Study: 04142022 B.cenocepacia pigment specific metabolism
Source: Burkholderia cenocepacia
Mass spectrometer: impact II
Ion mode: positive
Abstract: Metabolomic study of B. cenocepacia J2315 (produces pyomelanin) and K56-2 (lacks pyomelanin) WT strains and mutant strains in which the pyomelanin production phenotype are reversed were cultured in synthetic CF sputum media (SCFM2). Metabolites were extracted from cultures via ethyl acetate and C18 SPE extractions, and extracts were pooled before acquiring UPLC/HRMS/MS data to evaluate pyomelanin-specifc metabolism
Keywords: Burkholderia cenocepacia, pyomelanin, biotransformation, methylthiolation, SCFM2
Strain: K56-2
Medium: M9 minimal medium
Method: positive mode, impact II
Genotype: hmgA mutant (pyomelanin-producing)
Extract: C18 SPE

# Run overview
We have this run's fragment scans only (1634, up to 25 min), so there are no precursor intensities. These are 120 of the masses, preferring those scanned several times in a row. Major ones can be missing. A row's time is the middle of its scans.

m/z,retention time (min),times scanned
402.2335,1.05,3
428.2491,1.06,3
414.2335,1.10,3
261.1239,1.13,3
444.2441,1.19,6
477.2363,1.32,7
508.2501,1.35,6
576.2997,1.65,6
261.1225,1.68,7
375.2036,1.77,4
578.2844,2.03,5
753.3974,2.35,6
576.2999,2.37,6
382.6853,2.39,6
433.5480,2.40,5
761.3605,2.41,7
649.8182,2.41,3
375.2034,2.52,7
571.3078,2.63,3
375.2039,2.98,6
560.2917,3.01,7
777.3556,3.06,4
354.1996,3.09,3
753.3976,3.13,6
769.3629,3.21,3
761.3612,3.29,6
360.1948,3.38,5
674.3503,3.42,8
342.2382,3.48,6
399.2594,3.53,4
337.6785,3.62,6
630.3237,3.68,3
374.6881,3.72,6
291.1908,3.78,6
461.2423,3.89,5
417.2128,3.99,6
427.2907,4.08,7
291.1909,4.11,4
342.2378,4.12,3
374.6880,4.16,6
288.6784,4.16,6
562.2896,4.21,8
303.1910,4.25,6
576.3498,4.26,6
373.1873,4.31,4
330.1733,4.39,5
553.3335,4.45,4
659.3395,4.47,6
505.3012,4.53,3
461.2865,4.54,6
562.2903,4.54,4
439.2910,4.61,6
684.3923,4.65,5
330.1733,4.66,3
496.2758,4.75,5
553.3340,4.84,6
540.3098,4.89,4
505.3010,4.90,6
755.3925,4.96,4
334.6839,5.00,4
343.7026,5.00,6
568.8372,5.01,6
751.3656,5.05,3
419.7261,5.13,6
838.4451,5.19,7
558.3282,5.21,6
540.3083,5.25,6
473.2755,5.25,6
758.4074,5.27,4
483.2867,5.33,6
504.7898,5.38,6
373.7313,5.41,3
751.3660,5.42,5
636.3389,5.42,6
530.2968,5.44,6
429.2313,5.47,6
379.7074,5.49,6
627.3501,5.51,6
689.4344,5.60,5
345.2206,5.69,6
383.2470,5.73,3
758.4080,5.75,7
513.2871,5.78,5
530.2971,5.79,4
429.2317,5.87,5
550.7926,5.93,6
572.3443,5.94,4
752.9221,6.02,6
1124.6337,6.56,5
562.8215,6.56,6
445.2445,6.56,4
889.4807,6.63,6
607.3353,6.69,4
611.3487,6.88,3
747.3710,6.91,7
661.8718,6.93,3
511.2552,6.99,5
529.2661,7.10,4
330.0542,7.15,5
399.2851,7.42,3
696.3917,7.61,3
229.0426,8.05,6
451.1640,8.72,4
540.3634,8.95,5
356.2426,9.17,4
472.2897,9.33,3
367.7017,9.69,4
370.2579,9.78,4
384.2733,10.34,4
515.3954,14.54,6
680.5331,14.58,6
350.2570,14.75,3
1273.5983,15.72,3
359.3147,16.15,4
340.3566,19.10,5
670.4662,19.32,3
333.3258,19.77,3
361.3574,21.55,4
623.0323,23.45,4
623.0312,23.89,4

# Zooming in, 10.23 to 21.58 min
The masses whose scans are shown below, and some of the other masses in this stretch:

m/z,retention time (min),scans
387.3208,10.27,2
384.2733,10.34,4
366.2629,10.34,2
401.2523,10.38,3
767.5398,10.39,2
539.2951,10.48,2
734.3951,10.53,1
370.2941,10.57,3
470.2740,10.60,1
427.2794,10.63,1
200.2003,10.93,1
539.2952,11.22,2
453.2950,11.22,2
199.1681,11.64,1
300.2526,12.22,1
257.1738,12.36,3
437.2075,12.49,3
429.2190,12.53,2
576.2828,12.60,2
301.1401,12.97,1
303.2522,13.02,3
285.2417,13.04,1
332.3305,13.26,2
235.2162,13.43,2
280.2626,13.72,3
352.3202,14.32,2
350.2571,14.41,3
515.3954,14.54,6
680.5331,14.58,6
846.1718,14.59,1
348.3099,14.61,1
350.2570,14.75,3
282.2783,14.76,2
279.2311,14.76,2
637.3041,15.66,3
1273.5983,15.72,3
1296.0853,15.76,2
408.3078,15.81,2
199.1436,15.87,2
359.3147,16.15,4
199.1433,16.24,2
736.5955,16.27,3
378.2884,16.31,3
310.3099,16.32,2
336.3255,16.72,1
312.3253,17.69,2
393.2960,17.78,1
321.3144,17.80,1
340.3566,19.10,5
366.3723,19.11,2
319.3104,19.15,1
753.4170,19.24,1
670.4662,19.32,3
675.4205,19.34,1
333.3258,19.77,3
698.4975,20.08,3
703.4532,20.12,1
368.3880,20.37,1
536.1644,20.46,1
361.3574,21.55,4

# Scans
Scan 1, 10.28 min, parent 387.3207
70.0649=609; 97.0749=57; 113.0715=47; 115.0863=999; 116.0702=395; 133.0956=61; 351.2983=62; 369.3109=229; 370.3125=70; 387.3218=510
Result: Tentative: 3-hydroxyhexadecanoyl ornithine (C21H42N2O4, [M+H]+), CCCCCCCCCCCCCC(O)CC(=O)NC(CCCN)C(=O)O, or a close isomer. Chain, branch and double-bond positions are not determined.
Peak assignments:
  387.3218: C21H43N2O4+ precursor
  369.3109: C21H41N2O3+ loss of H2O
  351.2983: C21H39N2O2+ loss of 2 H2O
  116.0702: C5H10NO2+
  115.0863: C5H11N2O+
  113.0715: C5H9N2O+
  70.0649: C4H8N+

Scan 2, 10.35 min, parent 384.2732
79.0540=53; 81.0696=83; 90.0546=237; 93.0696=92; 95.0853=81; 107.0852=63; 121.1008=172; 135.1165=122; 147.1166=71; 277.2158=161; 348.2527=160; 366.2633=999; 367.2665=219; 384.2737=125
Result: The ion is C21H38NO5+. Confidence 0.99.
Peak assignments:
  384.2737: C21H38NO5+ precursor
  366.2633: C21H36NO4+ loss of H2O
  348.2527: C21H34NO3+ loss of 2 H2O
  277.2158: C18H29O2+ loss of C3H9NO3
  147.1166: C11H15+
  135.1165: C10H15+
  121.1008: C9H13+
  107.0852: C8H11+
  95.0853: C7H11+
  93.0696: C7H9+
  90.0546: C3H8NO2+
  81.0696: C6H9+
  79.0540: C6H7+

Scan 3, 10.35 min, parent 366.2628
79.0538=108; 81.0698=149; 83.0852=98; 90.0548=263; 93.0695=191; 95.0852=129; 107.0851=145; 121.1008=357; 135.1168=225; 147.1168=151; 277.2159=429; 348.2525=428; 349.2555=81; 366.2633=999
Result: The ion is C21H36NO4+. Confidence 0.99.
Peak assignments:
  366.2633: C21H36NO4+ precursor
  348.2525: C21H34NO3+ loss of H2O
  277.2159: C18H29O2+ loss of C3H7NO2
  147.1168: C11H15+
  135.1168: C10H15+
  121.1008: C9H13+
  107.0851: C8H11+
  95.0852: C7H11+
  93.0695: C7H9+
  90.0548: C3H8NO2+
  83.0852: C6H11+
  81.0698: C6H9+
  79.0538: C6H7+

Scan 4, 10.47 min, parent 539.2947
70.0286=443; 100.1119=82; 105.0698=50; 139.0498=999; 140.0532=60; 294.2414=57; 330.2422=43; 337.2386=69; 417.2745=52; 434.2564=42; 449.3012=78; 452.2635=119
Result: By mass alone: 139.0498 C6H7N2O2+, 105.0698 C8H9+, 100.1119 C6H14N+, 70.0286 C3H4NO+. No confident formula. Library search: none.

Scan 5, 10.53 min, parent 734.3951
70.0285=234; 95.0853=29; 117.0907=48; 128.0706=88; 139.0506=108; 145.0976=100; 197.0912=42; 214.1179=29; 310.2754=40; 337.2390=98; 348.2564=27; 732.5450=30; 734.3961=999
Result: By mass alone: 128.0706 C6H10NO2+, 95.0853 C7H11+, 70.0285 C3H4NO+. No confident formula. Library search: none.

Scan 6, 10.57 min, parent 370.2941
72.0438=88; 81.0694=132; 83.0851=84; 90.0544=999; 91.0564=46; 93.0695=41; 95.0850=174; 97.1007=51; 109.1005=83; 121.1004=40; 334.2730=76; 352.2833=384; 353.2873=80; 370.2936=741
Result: The ion is C21H40NO4+. Confidence 1.00.
Peak assignments:
  370.2936: C21H40NO4+ precursor
  352.2833: C21H38NO3+ loss of H2O
  334.2730: C21H36NO2+ loss of 2 H2O
  121.1004: C9H13+
  109.1005: C8H13+
  97.1007: C7H13+
  95.0850: C7H11+
  93.0695: C7H9+
  90.0544: C3H8NO2+
  83.0851: C6H11+
  81.0694: C6H9+
  72.0438: C3H6NO+

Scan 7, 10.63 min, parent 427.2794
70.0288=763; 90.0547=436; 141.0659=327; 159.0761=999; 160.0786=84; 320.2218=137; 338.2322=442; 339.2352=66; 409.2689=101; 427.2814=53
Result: Ion C22H39N2O6+, likely [M+H]+ of C22H38N2O6; structure open. Confidence 0.86.
Peak assignments:
  427.2814: C22H39N2O6+ precursor
  409.2689: C22H37N2O5+ loss of H2O
  338.2322: C19H32NO4+ loss of C3H7NO2
  320.2218: C19H30NO3+ loss of C3H9NO3
  159.0761: C6H11N2O3+
  141.0659: C6H9N2O2+
  90.0547: C3H8NO2+
  70.0288: C3H4NO+

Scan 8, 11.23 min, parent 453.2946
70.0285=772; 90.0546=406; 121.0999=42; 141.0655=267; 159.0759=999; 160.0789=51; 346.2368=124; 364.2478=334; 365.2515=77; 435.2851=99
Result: The ion is C24H41N2O6+. Confidence 0.94.
Peak assignments:
  435.2851: C24H39N2O5+ loss of H2O
  364.2478: C21H34NO4+ loss of C3H7NO2
  346.2368: C21H32NO3+ loss of C3H9NO3
  159.0759: C6H11N2O3+
  141.0655: C6H9N2O2+
  90.0546: C3H8NO2+
  70.0285: C3H4NO+

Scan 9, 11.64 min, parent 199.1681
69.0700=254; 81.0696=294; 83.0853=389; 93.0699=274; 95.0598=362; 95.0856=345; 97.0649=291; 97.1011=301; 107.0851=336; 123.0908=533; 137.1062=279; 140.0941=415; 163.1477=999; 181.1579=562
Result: Ion C12H23O2+, likely [M+H]+ of C12H22O2; structure open. Confidence 0.86.
Structure candidates for C12H22O2 [M+H]+, most likely first:
  19% 5-Dodecanolide, CCCCCCCC1CCCC(=O)O1
  10% 7-Hexyloxepan-2-one, CCCCCCC1CCCCC(=O)O1
  6% 10-Methylundecan-5-olide, CC(C)CCCCC1CCCC(=O)O1
  3% 7-(4-methylpentyl)oxepan-2-one, CC(C)CCCC1CCCCC(=O)O1
  62% other
Peak assignments:
  181.1579: C12H21O+ loss of H2O
  163.1477: C12H19+ loss of 2 H2O
  107.0851: C8H11+
  97.1011: C7H13+ loss of C5H10O2
  97.0649: C6H9O+ loss of C6H14O
  95.0856: C7H11+ loss of C5H12O2
  93.0699: C7H9+
  83.0853: C6H11+ loss of C6H12O2
  81.0696: C6H9+ loss of C6H14O2
  69.0700: C5H9+ loss of C7H14O2

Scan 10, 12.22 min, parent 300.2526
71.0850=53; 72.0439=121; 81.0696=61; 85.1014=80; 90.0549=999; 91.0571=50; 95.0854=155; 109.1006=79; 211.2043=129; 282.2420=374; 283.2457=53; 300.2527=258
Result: Ion C17H34NO3+, likely [M+H]+ of C17H33NO3; structure open. Confidence 0.99.
Structure candidates for C17H33NO3 [M+H]+, most likely first:
  38% 3-(tetradecanoylamino)propanoic acid, CCCCCCCCCCCCCC(=O)NCCC(=O)O
  62% other
Peak assignments:
  300.2527: C17H34NO3+ precursor
  282.2420: C17H32NO2+ loss of H2O
  211.2043: C14H27O+ loss of C3H7NO2
  109.1006: C8H13+ loss of C9H21NO3
  95.0854: C7H11+
  90.0549: C3H8NO2+
  85.1014: C6H13+
  81.0696: C6H9+
  72.0439: C3H6NO+
  71.0850: C5H11+

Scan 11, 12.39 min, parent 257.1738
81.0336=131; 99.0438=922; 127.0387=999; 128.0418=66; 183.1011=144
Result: Ion C14H25O4+, likely [M+H]+ of C14H24O4; structure open. Confidence 0.98.
Peak assignments:
  183.1011: C10H15O3+ loss of C4H10O
  127.0387: C6H7O3+ loss of C8H18O
  99.0438: C5H7O2+ loss of C9H18O2
  81.0336: C5H5O+ loss of C9H20O3

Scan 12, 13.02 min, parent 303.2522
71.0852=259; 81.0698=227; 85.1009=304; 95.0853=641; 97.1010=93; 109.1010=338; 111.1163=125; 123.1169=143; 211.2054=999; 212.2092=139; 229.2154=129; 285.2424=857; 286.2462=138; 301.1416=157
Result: C17H34O4, seen as [M+H]+: MG 14:0.
Peak assignments:
  285.2424: C17H33O3+ loss of H2O
  229.2154: C14H29O2+ loss of C3H6O2
  211.2054: C14H27O+ loss of C3H8O3
  123.1169: C9H15+
  111.1163: C8H15+ loss of C9H20O4
  109.1010: C8H13+
  97.1010: C7H13+
  95.0853: C7H11+
  85.1009: C6H13+
  81.0698: C6H9+
  71.0852: C5H11+

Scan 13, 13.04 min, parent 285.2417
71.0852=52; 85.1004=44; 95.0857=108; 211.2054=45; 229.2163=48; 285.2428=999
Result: Appears at about the same time as scan 12, and the two masses fit one molecule, C17H34O4, as [M+H]+ there and [M+H-H2O]+ here. So this ion is probably C17H33O3+.
Peak assignments:
  285.2428: C17H33O3+ precursor
  229.2163: C14H29O2+ loss of C3H4O
  211.2054: C14H27O+ loss of C3H6O2
  95.0857: C7H11+ loss of C10H22O3
  85.1004: C6H13+
  71.0852: C5H11+

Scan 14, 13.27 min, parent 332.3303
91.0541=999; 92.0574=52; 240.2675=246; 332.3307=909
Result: Benzyl-dimethyl-tetradecylammonium, CCCCCCCCCCCCCC[N+](C)(C)Cc1ccccc1 or a close isomer (C23H42N, [M]+). Confidence 0.97.
Peak assignments:
  332.3307: C23H42N+ precursor
  240.2675: C16H34N+ loss of C7H8
  91.0541: C7H7+

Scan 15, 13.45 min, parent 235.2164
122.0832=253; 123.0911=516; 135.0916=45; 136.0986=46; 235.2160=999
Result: Ion C15H27N2+, likely [M+H]+ of C15H26N2; structure open. Confidence 0.94.
Peak assignments:
  235.2160: C15H27N2+ precursor
  135.0916: C8H11N2+ loss of C7H16
  123.0911: C7H11N2+ loss of C8H16
  122.0832: C7H10N2+•

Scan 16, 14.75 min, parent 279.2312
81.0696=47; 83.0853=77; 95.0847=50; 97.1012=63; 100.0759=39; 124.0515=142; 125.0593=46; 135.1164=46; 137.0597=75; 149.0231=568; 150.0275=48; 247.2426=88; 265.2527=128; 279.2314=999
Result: Ion C18H31O2+, likely [M+H]+ of C18H30O2; structure open.

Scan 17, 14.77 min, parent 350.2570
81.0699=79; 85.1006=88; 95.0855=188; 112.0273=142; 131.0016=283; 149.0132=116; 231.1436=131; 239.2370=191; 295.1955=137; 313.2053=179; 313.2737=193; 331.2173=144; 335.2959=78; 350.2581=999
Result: By mass alone: 95.0855 C7H11+, 85.1006 C6H13+, 81.0699 C6H9+. No confident formula. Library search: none.

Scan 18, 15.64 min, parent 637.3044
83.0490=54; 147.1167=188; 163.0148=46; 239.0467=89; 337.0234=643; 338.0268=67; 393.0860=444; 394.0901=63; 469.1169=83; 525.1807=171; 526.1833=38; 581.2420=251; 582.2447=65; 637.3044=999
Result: Ion formula probably C33H51O8P2+. Confidence 0.58.
Structure candidates for C33H50O8P2 [M+H]+, most likely first:
  47% CC(C)(C)c1ccc(OP2(=O)OCC3(CO2)COP(=O)(Oc2ccc(C(C)(C)C)cc2C(C)(C)C)OC3)c(C(C)(C)C)c1
  53% other
Peak assignments:
  637.3044: C33H51O8P2+ precursor
  581.2420: C29H43O8P2+ loss of C4H8
  525.1807: C25H35O8P2+ loss of C8H16
  469.1169: C21H27O8P2+ loss of C12H24
  393.0860: C15H23O8P2+
  337.0234: C11H15O8P2+
  239.0467: C11H12O4P+
  163.0148: C5H8O4P+
  147.1167: C11H15+
  83.0490: C5H7O+

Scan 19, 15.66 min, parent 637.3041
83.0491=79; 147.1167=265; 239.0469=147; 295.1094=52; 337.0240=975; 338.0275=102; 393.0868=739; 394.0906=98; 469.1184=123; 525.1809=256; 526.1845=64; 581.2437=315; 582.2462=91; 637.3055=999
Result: Ion formula probably C33H51O8P2+. Confidence 0.58.
Structure candidates for C33H50O8P2 [M+H]+, most likely first:
  47% CC(C)(C)c1ccc(OP2(=O)OCC3(CO2)COP(=O)(Oc2ccc(C(C)(C)C)cc2C(C)(C)C)OC3)c(C(C)(C)C)c1
  53% other
Peak assignments:
  637.3055: C33H51O8P2+ precursor
  581.2437: C29H43O8P2+ loss of C4H8
  525.1809: C25H35O8P2+ loss of C8H16
  469.1184: C21H27O8P2+ loss of C12H24
  393.0868: C15H23O8P2+
  295.1094: C15H20O4P+
  239.0469: C11H12O4P+
  147.1167: C11H15+
  83.0491: C5H7O+

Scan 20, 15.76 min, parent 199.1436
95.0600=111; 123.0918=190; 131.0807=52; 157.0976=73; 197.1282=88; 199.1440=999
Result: Ion C10H19N2O2+, likely [M+H]+ of C10H18N2O2; structure open. Confidence 0.87.
Peak assignments:
  199.1440: C10H19N2O2+ precursor
  157.0976: C7H13N2O2+ loss of C3H6
  131.0807: C5H11N2O2+ loss of C5H8
  123.0918: C7H11N2+ loss of C3H8O2
  95.0600: C5H7N2+ loss of C5H12O2

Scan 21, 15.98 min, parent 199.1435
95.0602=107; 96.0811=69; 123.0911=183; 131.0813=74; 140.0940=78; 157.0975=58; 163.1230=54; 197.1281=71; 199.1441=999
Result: Ion C10H19N2O2+, likely [M+H]+ of C10H18N2O2; structure open. Confidence 0.83.
Structure candidates for C10H18N2O2 [M+H]+, most likely first:
  7% Cc1c(C(C)C)n(O)c(C(C)C)[n+]1[O-]
  4% CC1CC(=NO)C(C(C)C)CC1=NO
  89% other
Peak assignments:
  199.1441: C10H19N2O2+ precursor
  163.1230: C10H15N2+ loss of 2 H2O
  157.0975: C7H13N2O2+ loss of C3H6
  131.0813: C5H11N2O2+ loss of C5H8
  123.0911: C7H11N2+ loss of C3H8O2
  96.0811: C6H10N+ loss of C4H9NO2
  95.0602: C5H7N2+ loss of C5H12O2

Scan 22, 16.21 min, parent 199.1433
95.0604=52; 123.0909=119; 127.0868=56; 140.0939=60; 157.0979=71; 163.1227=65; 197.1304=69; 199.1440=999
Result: Ion C10H19N2O2+, likely [M+H]+ of C10H18N2O2; structure open. Confidence 0.84.
Structure candidates for C10H18N2O2 [M+H]+, most likely first:
  7% Cc1c(C(C)C)n(O)c(C(C)C)[n+]1[O-]
  4% CC1CC(=NO)C(C(C)C)CC1=NO
  89% other
Peak assignments:
  199.1440: C10H19N2O2+ precursor
  163.1227: C10H15N2+ loss of 2 H2O
  157.0979: C7H13N2O2+ loss of C3H6
  127.0868: C6H11N2O+ loss of C4H8O
  123.0909: C7H11N2+ loss of C3H8O2
  95.0604: C5H7N2+ loss of C5H12O2

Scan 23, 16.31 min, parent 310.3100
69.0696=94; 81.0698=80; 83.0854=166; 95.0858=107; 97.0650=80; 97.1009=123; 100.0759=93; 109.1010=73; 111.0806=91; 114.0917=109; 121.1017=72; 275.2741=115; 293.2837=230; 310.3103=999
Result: Ion C20H40NO+, likely [M+H]+ of C20H39NO; structure open. Confidence 0.82.
Peak assignments:
  310.3103: C20H40NO+ precursor
  293.2837: C20H37O+ loss of NH3
  275.2741: C20H35+ loss of H2O + NH3
  121.1017: C9H13+
  114.0917: C6H12NO+ loss of C14H28
  111.0806: C7H11O+ loss of C13H29N
  109.1010: C8H13+
  100.0759: C5H10NO+
  97.1009: C7H13+
  97.0650: C6H9O+
  95.0858: C7H11+
  83.0854: C6H11+
  81.0698: C6H9+
  69.0696: C5H9+

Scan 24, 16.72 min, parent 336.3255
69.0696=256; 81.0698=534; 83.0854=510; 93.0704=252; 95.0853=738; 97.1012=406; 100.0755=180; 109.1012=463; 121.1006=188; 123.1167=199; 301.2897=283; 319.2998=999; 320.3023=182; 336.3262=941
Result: Ion C22H42NO+, likely [M+H]+ of C22H41NO; structure open. Confidence 0.93.
Peak assignments:
  336.3262: C22H42NO+ precursor
  319.2998: C22H39O+ loss of NH3
  301.2897: C22H37+ loss of H2O + NH3
  123.1167: C9H15+
  121.1006: C9H13+
  109.1012: C8H13+
  100.0755: C5H10NO+
  97.1012: C7H13+
  95.0853: C7H11+
  93.0704: C7H9+
  83.0854: C6H11+
  81.0698: C6H9+
  69.0696: C5H9+

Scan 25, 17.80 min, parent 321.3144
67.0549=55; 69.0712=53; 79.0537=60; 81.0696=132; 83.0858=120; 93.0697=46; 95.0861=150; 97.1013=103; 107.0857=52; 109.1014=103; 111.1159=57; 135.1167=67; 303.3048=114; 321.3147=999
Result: The ion is C22H41O+. Confidence 0.99.
Peak assignments:
  321.3147: C22H41O+ precursor
  303.3048: C22H39+ loss of H2O
  135.1167: C10H15+ loss of C12H26O
  111.1159: C8H15+
  109.1014: C8H13+
  107.0857: C8H11+
  97.1013: C7H13+
  95.0861: C7H11+
  93.0697: C7H9+
  83.0858: C6H11+
  81.0696: C6H9+
  79.0537: C6H7+
  67.0549: C5H7+

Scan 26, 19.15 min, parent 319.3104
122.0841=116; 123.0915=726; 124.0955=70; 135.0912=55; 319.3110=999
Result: Likely N,N-dimethyl-1-tetradecylpyridin-1-ium-4-amine, CCCCCCCCCCCCCC[n+]1ccc(N(C)C)cc1 or a close isomer (C21H39N2, [M]+). Confidence 0.73.
Peak assignments:
  319.3110: C21H39N2+ precursor
  135.0912: C8H11N2+ loss of C13H28
  123.0915: C7H11N2+ loss of C14H28
  122.0841: C7H10N2+•

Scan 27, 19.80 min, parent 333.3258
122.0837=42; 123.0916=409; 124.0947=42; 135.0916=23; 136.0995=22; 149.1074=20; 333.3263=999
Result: The ion is C22H41N2+. Confidence 0.99.
Peak assignments:
  333.3263: C22H41N2+ precursor
  149.1074: C9H13N2+ loss of C13H28
  135.0916: C8H11N2+ loss of C14H30
  123.0916: C7H11N2+
  122.0837: C7H10N2+•

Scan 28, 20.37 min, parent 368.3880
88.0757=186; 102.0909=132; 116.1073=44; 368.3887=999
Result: Ion C24H50NO+, likely [M+H]+ of C24H49NO; structure open. Confidence 0.99.
Structure candidates for C24H49NO [M+H]+, most likely first:
  41% tetracosanamide, CCCCCCCCCCCCCCCCCCCCCCCC(N)=O
  59% other
Peak assignments:
  368.3887: C24H50NO+ precursor
  116.1073: C6H14NO+
  102.0909: C5H12NO+
  88.0757: C4H10NO+

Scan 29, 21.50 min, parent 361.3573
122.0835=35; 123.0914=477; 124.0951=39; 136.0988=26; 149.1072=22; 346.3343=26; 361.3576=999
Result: Ion C24H45N2+, likely [M]+ of C24H45N2; structure open. Confidence 0.90.
Structure candidates for C24H45N2 [M]+, most likely first:
  20% CCCCCCCCCCCCCCCCC[n+]1ccc(N(C)C)cc1 (in silico)
  80% other
Peak assignments:
  361.3576: C24H45N2+ precursor
  149.1072: C9H13N2+
  123.0914: C7H11N2+

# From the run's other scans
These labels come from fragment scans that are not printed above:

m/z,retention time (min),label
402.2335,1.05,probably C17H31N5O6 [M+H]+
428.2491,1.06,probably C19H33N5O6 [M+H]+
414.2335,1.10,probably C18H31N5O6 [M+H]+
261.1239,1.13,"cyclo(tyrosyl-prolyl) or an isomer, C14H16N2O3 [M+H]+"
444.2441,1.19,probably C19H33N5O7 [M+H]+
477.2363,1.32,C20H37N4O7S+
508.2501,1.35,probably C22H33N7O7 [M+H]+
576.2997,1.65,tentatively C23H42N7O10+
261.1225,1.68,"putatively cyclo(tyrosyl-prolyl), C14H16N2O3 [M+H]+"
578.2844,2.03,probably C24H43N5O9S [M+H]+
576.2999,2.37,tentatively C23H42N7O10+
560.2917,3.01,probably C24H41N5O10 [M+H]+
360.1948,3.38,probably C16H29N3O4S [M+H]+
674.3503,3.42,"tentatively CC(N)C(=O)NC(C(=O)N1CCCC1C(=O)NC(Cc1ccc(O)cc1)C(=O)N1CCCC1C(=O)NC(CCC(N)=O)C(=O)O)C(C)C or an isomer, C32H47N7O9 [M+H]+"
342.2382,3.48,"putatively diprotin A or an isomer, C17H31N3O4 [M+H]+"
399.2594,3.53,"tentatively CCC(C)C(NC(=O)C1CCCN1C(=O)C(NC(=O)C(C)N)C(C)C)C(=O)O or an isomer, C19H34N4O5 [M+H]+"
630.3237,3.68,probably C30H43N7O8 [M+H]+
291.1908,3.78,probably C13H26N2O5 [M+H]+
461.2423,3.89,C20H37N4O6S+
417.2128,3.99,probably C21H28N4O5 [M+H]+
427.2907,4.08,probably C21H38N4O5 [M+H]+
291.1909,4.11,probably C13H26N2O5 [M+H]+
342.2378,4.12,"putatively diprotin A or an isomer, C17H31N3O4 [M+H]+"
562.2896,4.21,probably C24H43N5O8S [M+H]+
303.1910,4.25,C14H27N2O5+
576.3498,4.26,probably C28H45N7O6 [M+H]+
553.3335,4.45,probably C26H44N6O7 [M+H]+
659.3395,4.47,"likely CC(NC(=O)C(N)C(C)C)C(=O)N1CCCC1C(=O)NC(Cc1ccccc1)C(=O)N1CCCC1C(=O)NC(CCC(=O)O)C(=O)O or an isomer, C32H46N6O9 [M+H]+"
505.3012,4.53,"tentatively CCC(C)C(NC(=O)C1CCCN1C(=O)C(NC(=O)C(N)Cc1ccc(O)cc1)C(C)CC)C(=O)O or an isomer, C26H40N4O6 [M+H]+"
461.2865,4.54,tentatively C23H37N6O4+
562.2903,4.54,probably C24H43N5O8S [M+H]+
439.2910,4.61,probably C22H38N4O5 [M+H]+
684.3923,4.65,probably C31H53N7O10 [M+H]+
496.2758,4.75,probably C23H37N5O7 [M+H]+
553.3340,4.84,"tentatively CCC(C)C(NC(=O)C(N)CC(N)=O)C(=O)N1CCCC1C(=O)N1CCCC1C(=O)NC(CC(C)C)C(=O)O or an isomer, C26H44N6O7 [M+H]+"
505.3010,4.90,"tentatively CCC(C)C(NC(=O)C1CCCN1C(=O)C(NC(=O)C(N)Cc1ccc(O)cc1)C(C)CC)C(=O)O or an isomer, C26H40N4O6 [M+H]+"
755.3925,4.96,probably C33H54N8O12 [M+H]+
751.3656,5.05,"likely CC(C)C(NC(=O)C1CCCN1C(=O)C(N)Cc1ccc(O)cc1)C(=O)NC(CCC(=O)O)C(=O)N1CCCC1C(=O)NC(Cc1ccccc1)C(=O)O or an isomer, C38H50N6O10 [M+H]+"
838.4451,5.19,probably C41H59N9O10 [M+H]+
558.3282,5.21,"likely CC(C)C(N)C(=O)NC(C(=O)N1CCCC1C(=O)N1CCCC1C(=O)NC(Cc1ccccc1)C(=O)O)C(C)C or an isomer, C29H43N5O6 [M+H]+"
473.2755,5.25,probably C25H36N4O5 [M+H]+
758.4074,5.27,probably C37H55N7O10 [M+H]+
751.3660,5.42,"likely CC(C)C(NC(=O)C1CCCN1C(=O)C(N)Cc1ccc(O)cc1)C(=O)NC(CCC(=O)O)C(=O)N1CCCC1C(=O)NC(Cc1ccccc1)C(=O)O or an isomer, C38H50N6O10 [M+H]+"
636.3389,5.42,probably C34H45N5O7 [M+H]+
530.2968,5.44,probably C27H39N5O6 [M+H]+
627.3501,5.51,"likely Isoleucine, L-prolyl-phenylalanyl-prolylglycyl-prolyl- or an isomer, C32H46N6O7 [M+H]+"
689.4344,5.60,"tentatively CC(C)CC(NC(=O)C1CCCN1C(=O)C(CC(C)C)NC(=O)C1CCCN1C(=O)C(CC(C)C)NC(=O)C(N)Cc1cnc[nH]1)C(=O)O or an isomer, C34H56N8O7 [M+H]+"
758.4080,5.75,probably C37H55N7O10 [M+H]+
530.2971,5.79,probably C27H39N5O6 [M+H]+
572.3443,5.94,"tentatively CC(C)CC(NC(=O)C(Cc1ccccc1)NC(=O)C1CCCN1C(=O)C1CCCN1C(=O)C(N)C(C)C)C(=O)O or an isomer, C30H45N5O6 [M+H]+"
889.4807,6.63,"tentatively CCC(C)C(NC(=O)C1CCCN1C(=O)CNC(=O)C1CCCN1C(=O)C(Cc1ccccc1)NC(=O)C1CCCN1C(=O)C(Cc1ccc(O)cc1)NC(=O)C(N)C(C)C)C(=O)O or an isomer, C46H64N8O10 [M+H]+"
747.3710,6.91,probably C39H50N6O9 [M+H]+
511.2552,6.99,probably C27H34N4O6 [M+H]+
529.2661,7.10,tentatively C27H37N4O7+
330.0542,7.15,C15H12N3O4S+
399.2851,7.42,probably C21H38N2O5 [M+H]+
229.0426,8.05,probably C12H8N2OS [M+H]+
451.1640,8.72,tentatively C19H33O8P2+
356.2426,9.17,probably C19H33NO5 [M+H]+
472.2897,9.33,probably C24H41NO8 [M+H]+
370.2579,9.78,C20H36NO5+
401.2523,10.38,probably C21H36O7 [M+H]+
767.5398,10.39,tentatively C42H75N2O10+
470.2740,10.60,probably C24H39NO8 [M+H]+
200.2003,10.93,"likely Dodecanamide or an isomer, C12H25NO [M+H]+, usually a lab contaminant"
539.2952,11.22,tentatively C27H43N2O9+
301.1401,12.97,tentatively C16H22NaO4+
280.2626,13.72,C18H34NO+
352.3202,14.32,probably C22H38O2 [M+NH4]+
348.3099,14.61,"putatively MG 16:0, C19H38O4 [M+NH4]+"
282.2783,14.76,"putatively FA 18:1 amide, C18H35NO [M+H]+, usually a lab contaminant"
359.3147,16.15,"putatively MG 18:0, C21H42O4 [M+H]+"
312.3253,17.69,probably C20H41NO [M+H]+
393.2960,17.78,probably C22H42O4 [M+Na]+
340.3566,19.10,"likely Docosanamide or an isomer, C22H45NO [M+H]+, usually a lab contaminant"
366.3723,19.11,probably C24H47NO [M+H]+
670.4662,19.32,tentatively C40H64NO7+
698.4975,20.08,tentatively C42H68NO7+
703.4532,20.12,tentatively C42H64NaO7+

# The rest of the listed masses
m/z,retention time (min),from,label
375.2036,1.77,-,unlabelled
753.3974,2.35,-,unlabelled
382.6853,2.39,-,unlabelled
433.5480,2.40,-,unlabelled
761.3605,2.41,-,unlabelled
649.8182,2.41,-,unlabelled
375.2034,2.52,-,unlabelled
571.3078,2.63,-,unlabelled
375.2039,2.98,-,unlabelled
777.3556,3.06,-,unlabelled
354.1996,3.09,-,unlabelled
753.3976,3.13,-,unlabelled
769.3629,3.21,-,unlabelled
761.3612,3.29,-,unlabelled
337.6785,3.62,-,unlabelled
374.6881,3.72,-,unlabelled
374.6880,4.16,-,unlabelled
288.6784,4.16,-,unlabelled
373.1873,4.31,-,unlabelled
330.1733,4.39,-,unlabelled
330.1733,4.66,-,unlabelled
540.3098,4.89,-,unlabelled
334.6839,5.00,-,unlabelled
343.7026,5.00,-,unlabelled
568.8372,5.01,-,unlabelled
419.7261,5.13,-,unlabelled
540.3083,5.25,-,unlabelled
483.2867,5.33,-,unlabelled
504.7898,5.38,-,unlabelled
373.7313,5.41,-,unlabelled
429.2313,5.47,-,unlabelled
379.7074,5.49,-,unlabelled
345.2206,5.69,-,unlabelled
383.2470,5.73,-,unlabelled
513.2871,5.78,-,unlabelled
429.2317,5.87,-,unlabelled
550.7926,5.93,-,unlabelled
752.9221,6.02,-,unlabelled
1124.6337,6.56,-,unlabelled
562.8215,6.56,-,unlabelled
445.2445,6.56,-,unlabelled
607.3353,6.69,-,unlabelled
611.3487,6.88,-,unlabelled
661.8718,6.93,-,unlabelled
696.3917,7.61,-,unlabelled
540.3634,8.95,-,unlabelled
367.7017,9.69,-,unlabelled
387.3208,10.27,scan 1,"tentatively 3-hydroxyhexadecanoyl ornithine or an isomer, C21H42N2O4 [M+H]+"
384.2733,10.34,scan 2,C21H38NO5+
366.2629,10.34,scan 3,C21H36NO4+
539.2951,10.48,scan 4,unlabelled
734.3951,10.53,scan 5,unlabelled
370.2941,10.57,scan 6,C21H40NO4+
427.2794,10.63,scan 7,probably C22H38N2O6 [M+H]+
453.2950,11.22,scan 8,C24H41N2O6+
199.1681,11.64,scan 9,probably C12H22O2 [M+H]+
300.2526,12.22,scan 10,probably C17H33NO3 [M+H]+
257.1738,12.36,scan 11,probably C14H24O4 [M+H]+
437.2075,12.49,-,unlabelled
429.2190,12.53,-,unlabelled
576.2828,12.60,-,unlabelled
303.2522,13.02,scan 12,"putatively MG 14:0, C17H34O4 [M+H]+"
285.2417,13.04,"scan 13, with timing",probably [M+H-H2O]+ of the molecule that gives 303.2522 (putatively MG 14:0)
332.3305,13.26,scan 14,"Benzyl-dimethyl-tetradecylammonium or an isomer, C23H42N [M]+, usually a lab contaminant"
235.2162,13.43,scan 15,probably C15H26N2 [M+H]+
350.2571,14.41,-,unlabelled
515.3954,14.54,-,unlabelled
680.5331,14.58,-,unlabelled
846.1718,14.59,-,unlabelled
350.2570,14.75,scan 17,unlabelled
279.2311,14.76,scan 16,probably C18H30O2 [M+H]+
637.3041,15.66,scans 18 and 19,tentatively C33H51O8P2+
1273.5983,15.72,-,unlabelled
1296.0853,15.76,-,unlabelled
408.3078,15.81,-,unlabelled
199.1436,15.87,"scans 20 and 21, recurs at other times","probably C10H18N2O2 [M+H]+ (perhaps background, or a peak's tail)"
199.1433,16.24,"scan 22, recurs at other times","probably C10H18N2O2 [M+H]+ (perhaps background, or a peak's tail)"
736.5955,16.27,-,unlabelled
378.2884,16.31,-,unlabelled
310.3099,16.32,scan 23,probably C20H39NO [M+H]+
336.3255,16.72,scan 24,probably C22H41NO [M+H]+
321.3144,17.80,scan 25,C22H41O+
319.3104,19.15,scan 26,"likely N,N-dimethyl-1-tetradecylpyridin-1-ium-4-amine or an isomer, C21H39N2 [M]+, usually a lab contaminant"
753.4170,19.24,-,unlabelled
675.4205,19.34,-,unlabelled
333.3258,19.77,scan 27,C22H41N2+
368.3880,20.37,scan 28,probably C24H49NO [M+H]+
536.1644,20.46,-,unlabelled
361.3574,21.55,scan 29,probably C24H45N2 [M]+
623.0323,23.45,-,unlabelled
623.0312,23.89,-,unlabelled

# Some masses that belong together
- At 13.02 min, 2 masses probably come from one molecule, putatively MG 14:0 (C17H34O4): 303.2522 [M+H]+ and 285.2417 [M+H-H2O]+.